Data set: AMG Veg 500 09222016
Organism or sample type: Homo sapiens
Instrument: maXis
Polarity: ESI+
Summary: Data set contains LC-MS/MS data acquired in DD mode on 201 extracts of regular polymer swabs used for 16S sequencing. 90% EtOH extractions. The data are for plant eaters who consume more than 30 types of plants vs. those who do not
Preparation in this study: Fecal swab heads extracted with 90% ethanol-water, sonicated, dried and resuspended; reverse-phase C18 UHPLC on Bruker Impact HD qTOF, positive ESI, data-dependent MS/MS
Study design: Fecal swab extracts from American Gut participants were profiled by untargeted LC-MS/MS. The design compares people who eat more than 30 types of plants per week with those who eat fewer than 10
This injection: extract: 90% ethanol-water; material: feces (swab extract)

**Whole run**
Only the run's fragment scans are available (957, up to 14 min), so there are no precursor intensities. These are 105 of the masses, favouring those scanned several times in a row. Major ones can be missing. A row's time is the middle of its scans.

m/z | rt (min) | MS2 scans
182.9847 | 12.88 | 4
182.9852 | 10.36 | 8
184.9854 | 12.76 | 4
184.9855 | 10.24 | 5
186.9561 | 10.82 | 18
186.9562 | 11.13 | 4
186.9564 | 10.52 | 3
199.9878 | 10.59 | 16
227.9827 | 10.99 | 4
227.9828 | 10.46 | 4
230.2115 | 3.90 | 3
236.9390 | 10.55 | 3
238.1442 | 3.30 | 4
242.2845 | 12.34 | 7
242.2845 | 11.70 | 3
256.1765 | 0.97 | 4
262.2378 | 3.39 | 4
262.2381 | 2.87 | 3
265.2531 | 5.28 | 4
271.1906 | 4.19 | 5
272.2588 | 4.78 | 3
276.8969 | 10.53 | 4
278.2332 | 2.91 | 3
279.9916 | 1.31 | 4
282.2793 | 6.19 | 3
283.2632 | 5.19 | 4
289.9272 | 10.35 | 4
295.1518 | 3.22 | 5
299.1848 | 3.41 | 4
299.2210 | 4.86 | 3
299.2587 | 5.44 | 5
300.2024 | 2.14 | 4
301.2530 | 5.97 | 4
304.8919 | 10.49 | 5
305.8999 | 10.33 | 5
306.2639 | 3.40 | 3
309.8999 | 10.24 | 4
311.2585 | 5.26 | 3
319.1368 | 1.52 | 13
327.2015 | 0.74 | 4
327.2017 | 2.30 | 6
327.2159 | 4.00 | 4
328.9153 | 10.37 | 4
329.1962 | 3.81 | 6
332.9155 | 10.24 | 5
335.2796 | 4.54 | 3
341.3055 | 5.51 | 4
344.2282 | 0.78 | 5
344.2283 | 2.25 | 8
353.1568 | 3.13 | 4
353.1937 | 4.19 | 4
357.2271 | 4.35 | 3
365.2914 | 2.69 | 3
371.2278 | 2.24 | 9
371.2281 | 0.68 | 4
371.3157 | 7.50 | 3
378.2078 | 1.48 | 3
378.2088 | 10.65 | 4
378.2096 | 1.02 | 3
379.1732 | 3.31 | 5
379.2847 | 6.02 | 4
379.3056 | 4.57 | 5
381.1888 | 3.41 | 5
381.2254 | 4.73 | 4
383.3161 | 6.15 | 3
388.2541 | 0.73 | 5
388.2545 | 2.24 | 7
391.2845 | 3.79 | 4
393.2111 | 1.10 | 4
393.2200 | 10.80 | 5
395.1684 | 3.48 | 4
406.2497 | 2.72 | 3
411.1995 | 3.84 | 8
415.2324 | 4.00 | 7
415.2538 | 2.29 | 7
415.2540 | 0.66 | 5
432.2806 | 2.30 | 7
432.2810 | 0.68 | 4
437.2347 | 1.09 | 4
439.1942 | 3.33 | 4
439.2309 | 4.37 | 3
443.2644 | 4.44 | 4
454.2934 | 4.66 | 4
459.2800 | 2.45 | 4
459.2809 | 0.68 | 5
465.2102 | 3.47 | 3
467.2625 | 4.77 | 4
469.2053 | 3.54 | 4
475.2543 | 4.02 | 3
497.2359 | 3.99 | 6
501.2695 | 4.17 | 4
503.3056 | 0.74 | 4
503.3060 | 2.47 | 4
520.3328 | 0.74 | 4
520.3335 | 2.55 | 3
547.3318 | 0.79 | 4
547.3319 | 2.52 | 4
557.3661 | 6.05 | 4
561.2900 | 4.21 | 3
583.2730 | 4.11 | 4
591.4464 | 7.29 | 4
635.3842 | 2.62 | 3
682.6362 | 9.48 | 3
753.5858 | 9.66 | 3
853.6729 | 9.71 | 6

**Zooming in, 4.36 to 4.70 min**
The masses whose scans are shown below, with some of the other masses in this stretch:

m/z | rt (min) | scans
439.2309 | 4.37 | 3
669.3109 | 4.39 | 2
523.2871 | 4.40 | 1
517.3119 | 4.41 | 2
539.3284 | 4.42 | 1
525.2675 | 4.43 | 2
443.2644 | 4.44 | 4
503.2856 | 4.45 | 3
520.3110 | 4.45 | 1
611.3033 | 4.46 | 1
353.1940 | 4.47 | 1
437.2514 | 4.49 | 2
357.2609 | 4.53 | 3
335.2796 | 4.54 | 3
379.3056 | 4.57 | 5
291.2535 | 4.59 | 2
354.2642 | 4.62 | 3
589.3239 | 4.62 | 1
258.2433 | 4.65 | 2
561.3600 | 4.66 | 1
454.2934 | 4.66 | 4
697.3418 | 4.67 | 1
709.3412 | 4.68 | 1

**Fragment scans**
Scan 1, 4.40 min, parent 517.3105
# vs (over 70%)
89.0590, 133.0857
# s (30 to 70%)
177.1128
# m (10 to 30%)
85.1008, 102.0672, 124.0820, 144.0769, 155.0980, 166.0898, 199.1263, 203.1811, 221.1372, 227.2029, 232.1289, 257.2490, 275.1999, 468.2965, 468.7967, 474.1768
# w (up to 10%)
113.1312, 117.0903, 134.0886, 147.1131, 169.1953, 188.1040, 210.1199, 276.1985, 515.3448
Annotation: Low-mass fragments fit 169.1953 C12H25+, 133.0857 C6H13O3+, 113.1312 C8H17+, 89.0590 C4H9O2+, 85.1008 C6H13+.

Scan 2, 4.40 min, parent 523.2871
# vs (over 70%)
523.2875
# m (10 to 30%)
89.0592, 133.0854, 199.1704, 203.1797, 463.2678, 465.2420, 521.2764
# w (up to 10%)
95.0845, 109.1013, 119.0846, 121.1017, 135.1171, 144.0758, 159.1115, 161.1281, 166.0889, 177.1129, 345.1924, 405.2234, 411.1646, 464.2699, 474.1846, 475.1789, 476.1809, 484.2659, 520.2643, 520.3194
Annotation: Assigned product ions: 465.2420 C23H38NaO8+, 203.1797 C15H23+, 133.0854 C6H13O3+, 121.1017 C9H13+, 119.0846 C9H11+, 89.0592 C4H9O2+. Best ion formula, uncertain: C26H44NaO9+.

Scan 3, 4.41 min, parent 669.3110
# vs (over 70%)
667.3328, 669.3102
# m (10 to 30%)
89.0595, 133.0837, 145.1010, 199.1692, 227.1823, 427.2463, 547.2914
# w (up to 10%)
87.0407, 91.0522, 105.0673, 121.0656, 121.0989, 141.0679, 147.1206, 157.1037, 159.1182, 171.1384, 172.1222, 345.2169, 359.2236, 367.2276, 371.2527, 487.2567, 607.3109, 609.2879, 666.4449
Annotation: Best ion formula, uncertain: C31H50NaO14+. A better scan would help confirm this.

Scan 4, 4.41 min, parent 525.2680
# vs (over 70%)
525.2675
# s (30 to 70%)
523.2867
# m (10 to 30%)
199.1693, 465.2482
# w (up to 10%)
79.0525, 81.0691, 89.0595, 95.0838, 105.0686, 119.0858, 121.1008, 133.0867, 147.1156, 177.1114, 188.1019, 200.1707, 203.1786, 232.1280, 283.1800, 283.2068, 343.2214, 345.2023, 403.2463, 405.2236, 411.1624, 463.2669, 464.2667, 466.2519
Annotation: Precursor loses C6H12O6 to 345.2023. Low-mass fragments fit 147.1156 C11H15+, 121.1008 C9H13+, 119.0858 C9H11+, 89.0595 C4H9O2+.

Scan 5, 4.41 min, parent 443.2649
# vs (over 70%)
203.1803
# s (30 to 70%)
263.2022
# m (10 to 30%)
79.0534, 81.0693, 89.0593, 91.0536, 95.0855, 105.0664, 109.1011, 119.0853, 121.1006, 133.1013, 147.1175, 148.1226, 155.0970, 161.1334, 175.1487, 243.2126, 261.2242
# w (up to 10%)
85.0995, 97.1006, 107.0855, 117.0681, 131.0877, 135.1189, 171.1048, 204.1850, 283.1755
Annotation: Precursor loses C6H12O6 to 263.2022. Composition C23H39O8+; not identified further. A better scan would help confirm this.

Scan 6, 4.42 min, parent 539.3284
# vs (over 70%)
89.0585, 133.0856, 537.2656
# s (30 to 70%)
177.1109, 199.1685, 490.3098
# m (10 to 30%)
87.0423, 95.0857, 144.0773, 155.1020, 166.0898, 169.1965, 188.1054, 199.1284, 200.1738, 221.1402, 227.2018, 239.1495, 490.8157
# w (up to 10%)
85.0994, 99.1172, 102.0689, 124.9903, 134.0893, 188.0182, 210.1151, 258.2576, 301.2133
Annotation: Low-mass fragments fit 133.0856 C6H13O3+, 99.1172 C7H15+, 95.0857 C7H11+, 89.0585 C4H9O2+.

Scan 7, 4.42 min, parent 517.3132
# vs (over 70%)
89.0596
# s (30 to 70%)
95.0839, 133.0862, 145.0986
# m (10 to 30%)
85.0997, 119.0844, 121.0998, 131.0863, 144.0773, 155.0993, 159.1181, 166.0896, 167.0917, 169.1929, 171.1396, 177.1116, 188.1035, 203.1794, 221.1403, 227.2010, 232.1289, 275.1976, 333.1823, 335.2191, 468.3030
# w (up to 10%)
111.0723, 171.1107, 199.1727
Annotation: Fragments: 275.1976 C16H28NaO2+, 227.2010 C14H27O2+, 203.1794 C15H23+. Best ion formula, uncertain: C28H46NaO7+. (p = 0.59)

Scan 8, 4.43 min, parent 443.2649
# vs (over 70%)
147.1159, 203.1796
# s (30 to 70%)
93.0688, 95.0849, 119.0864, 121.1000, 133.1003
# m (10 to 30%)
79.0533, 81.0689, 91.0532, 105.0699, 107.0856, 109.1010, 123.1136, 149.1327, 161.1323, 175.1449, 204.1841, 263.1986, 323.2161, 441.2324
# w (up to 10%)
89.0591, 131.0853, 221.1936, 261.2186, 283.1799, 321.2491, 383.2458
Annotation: Assigned ions: 203.1796 C15H23+, 147.1159 C11H15+, 133.1003 C10H13+, 121.1000 C9H13+, 95.0849 C7H11+, 93.0688 C7H9+. Best ion formula, uncertain: C23H39O8+. (p = 0.56).
Ranked candidates for C23H38O8 [M+H]+:
  Cochliobolin E, CC(=O)OCC1C2C(COC3OC(CO)C(O)C(O)C3O)=C(C)C1(C)CCC2C(C)C, p=0.11
  other, p=0.89

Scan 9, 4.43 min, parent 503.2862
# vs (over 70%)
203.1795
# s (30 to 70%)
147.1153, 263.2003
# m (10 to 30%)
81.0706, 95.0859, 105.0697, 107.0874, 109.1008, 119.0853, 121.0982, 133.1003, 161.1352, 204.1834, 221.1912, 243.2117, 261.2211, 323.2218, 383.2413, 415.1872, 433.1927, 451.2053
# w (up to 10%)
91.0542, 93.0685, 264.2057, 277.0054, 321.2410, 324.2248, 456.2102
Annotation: Precursor loses C6H12O6 to 323.2218. Low-mass fragments fit 133.1003 C10H13+, 119.0853 C9H11+, 109.1008 C8H13+, 105.0697 C8H9+, 95.0859 C7H11+.

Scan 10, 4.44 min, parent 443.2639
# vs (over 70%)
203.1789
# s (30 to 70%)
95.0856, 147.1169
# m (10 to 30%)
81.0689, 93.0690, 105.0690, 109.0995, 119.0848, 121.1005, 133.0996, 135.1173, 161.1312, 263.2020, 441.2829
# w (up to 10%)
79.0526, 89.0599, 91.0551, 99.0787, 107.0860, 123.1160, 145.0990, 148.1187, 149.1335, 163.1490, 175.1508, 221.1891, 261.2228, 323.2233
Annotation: Fragment formulas: 203.1789 C15H23+, 147.1169 C11H15+, 95.0856 C7H11+. Best ion formula, uncertain: C23H39O8+. (p = 0.56).
Ranked candidates for C23H38O8 [M+H]+:
  Cochliobolin E, CC(=O)OCC1C2C(COC3OC(CO)C(O)C(O)C3O)=C(C)C1(C)CCC2C(C)C, p=0.11
  other, p=0.89

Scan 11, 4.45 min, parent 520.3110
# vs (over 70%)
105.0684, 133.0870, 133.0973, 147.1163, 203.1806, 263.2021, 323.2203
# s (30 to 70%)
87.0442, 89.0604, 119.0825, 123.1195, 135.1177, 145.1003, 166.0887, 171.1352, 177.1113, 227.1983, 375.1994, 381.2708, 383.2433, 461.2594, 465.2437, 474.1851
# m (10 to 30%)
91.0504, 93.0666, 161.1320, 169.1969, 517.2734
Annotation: Best ion formula, uncertain: C25H46NO10+. A better scan would help confirm this.

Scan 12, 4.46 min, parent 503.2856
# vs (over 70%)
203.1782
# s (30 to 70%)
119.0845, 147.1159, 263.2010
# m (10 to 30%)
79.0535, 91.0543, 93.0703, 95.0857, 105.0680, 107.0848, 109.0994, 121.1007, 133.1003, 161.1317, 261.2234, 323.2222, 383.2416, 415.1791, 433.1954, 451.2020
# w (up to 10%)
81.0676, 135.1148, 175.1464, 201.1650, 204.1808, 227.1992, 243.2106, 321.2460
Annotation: Precursor loses C6H12O6 to 323.2222. Formula candidates: C25H43O10+ 0.52. Assuming C25H43O10+: peaks explained: 203.1782 C15H23+, 147.1159 C11H15+.

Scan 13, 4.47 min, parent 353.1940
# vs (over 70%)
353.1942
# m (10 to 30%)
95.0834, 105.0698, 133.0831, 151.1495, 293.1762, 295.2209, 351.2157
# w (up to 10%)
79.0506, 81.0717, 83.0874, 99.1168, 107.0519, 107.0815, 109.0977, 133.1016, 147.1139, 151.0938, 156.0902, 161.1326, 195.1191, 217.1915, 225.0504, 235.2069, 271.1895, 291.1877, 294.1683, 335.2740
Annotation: Composition C17H30NaO6+; not identified further. A better scan would help confirm this.

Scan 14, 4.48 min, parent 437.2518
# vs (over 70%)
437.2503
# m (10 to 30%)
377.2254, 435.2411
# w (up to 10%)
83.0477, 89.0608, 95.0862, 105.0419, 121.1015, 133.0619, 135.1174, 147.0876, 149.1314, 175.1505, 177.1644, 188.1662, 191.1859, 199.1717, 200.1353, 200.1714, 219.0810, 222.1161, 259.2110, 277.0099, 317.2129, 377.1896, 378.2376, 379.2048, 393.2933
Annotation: Low-mass fragments fit 149.1314 C11H17+, 121.1015 C9H13+, 95.0862 C7H11+.

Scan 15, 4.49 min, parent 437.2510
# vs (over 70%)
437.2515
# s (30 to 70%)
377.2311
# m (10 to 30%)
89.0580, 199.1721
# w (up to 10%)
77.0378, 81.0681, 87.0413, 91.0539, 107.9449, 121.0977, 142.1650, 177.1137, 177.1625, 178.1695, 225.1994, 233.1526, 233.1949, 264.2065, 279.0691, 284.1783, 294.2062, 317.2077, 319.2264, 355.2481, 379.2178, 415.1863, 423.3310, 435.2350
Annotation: Low-mass fragments fit 91.0539 C7H7+, 77.0378 C6H5+.

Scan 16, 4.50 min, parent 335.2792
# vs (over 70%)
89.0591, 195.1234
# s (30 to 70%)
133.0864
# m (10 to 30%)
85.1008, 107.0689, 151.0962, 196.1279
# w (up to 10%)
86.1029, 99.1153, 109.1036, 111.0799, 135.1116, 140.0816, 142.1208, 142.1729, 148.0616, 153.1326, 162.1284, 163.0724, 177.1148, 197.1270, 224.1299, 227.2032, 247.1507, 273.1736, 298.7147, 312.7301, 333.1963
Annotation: Best ion formula, uncertain: C18H39O5+. This spectrum alone may not be enough to confirm it. (p = 0.65).
Ranked candidates for C18H38O5 [M+H]+:
  2-[2-[2-(2-decan-2-yloxyethoxy)ethoxy]ethoxy]ethanol, CCCCCCCCC(C)OCCOCCOCCOCCO, p=0.12
  2-[2-[2-(2-decoxyethoxy)ethoxy]ethoxy]ethanol, CCCCCCCCCCOCCOCCOCCOCCO, p=0.10
  other, p=0.78

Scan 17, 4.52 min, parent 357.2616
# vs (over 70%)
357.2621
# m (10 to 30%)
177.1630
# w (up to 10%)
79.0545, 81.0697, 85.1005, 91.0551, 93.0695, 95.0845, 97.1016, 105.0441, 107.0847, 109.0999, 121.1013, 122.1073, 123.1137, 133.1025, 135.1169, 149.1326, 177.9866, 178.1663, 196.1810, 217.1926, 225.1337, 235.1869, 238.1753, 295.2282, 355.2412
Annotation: Tentatively 2-[2-[2-(2-decoxyethoxy)ethoxy]ethoxy]ethanol, CCCCCCCCCCOCCOCCOCCOCCO or a related isomer (C18H38O5, [M+Na]+). (p = 0.51) Class: Organooxygen compounds. Another ion of the same compound would help confirm this.

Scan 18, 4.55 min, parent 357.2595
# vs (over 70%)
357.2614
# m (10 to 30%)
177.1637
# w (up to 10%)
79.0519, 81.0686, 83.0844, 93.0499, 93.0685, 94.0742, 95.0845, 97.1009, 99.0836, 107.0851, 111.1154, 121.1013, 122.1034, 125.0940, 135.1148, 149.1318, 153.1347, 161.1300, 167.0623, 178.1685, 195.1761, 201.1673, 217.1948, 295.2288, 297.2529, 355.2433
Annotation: C18H38NaO5+; most likely C18H38O5 as [M+Na]+. No structure assigned. (p = 0.91) Class: Organooxygen compounds. Another ion of the same compound would help confirm this.

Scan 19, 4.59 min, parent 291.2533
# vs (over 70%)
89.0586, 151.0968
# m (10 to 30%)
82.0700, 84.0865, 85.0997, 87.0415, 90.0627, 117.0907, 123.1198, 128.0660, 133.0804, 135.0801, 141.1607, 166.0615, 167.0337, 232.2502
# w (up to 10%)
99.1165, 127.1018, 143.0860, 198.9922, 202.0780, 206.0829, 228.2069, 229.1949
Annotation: C16H35O4+; most likely C16H34O4 as [M+H]+. No structure assigned. (p = 0.95). Class: Organooxygen compounds.
Ranked candidates for C16H34O4 [M+H]+:
  2-[2-(2-decoxyethoxy)ethoxy]ethanol, CCCCCCCCCCOCCOCCOCCO, p=0.44
  2-[2-[2-(3-methylnonoxy)ethoxy]ethoxy]ethanol, CCCCCCC(C)CCOCCOCCOCCO, p=0.05
  other, p=0.51

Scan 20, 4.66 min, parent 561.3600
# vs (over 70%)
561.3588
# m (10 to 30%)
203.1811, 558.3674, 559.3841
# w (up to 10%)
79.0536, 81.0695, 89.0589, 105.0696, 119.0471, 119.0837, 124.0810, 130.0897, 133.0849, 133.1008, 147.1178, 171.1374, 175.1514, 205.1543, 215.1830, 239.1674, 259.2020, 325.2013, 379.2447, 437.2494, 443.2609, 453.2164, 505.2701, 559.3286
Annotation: Low-mass fragments fit 133.1008 C10H13+, 105.0696 C8H9+, 89.0589 C4H9O2+, 81.0695 C6H9+, 79.0536 C6H7+.

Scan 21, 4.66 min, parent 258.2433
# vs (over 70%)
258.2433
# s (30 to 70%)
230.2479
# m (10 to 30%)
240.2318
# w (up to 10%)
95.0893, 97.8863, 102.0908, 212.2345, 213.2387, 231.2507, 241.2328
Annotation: C15H32NO2+; most likely C15H31NO2 as [M+H]+. No structure assigned. (p = 0.95)

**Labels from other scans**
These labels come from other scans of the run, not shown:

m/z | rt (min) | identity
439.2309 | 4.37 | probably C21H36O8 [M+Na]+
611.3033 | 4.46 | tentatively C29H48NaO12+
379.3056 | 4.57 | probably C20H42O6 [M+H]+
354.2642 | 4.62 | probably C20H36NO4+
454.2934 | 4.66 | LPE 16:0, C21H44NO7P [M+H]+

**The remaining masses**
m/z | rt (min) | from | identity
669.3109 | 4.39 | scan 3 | tentatively C31H50NaO14+
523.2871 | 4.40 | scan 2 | tentatively C26H44NaO9+
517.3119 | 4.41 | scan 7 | tentatively C28H46NaO7+
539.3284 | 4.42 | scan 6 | no label
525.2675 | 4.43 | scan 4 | no label
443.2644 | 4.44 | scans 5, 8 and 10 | probably C23H39O8+
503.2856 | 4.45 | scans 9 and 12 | no label
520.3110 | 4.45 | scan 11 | tentatively C25H46NO10+
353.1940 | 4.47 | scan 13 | probably C17H30NaO6+
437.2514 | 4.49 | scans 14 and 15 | no label
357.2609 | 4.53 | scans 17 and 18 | tentatively 2-[2-[2-(2-decoxyethoxy)ethoxy]ethoxy]ethanol or an isomer, C18H38O5 [M+Na]+, usually a lab contaminant
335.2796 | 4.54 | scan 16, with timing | probably [M+H]+ of the molecule that gives 357.2609 (C18H38O5), usually a lab contaminant
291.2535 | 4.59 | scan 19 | probably C16H34O4 [M+H]+
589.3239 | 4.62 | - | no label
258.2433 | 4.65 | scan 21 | probably C15H31NO2 [M+H]+
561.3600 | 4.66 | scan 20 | no label
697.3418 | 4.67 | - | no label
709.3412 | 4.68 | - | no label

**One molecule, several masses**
- At 4.53 min, 2 masses probably come from one molecule, tentatively 2-[2-[2-(2-decoxyethoxy)ethoxy]ethoxy]ethanol or an isomer (C18H38O5), usually a lab contaminant: 357.2609 [M+Na]+ and 335.2796 [M+H]+.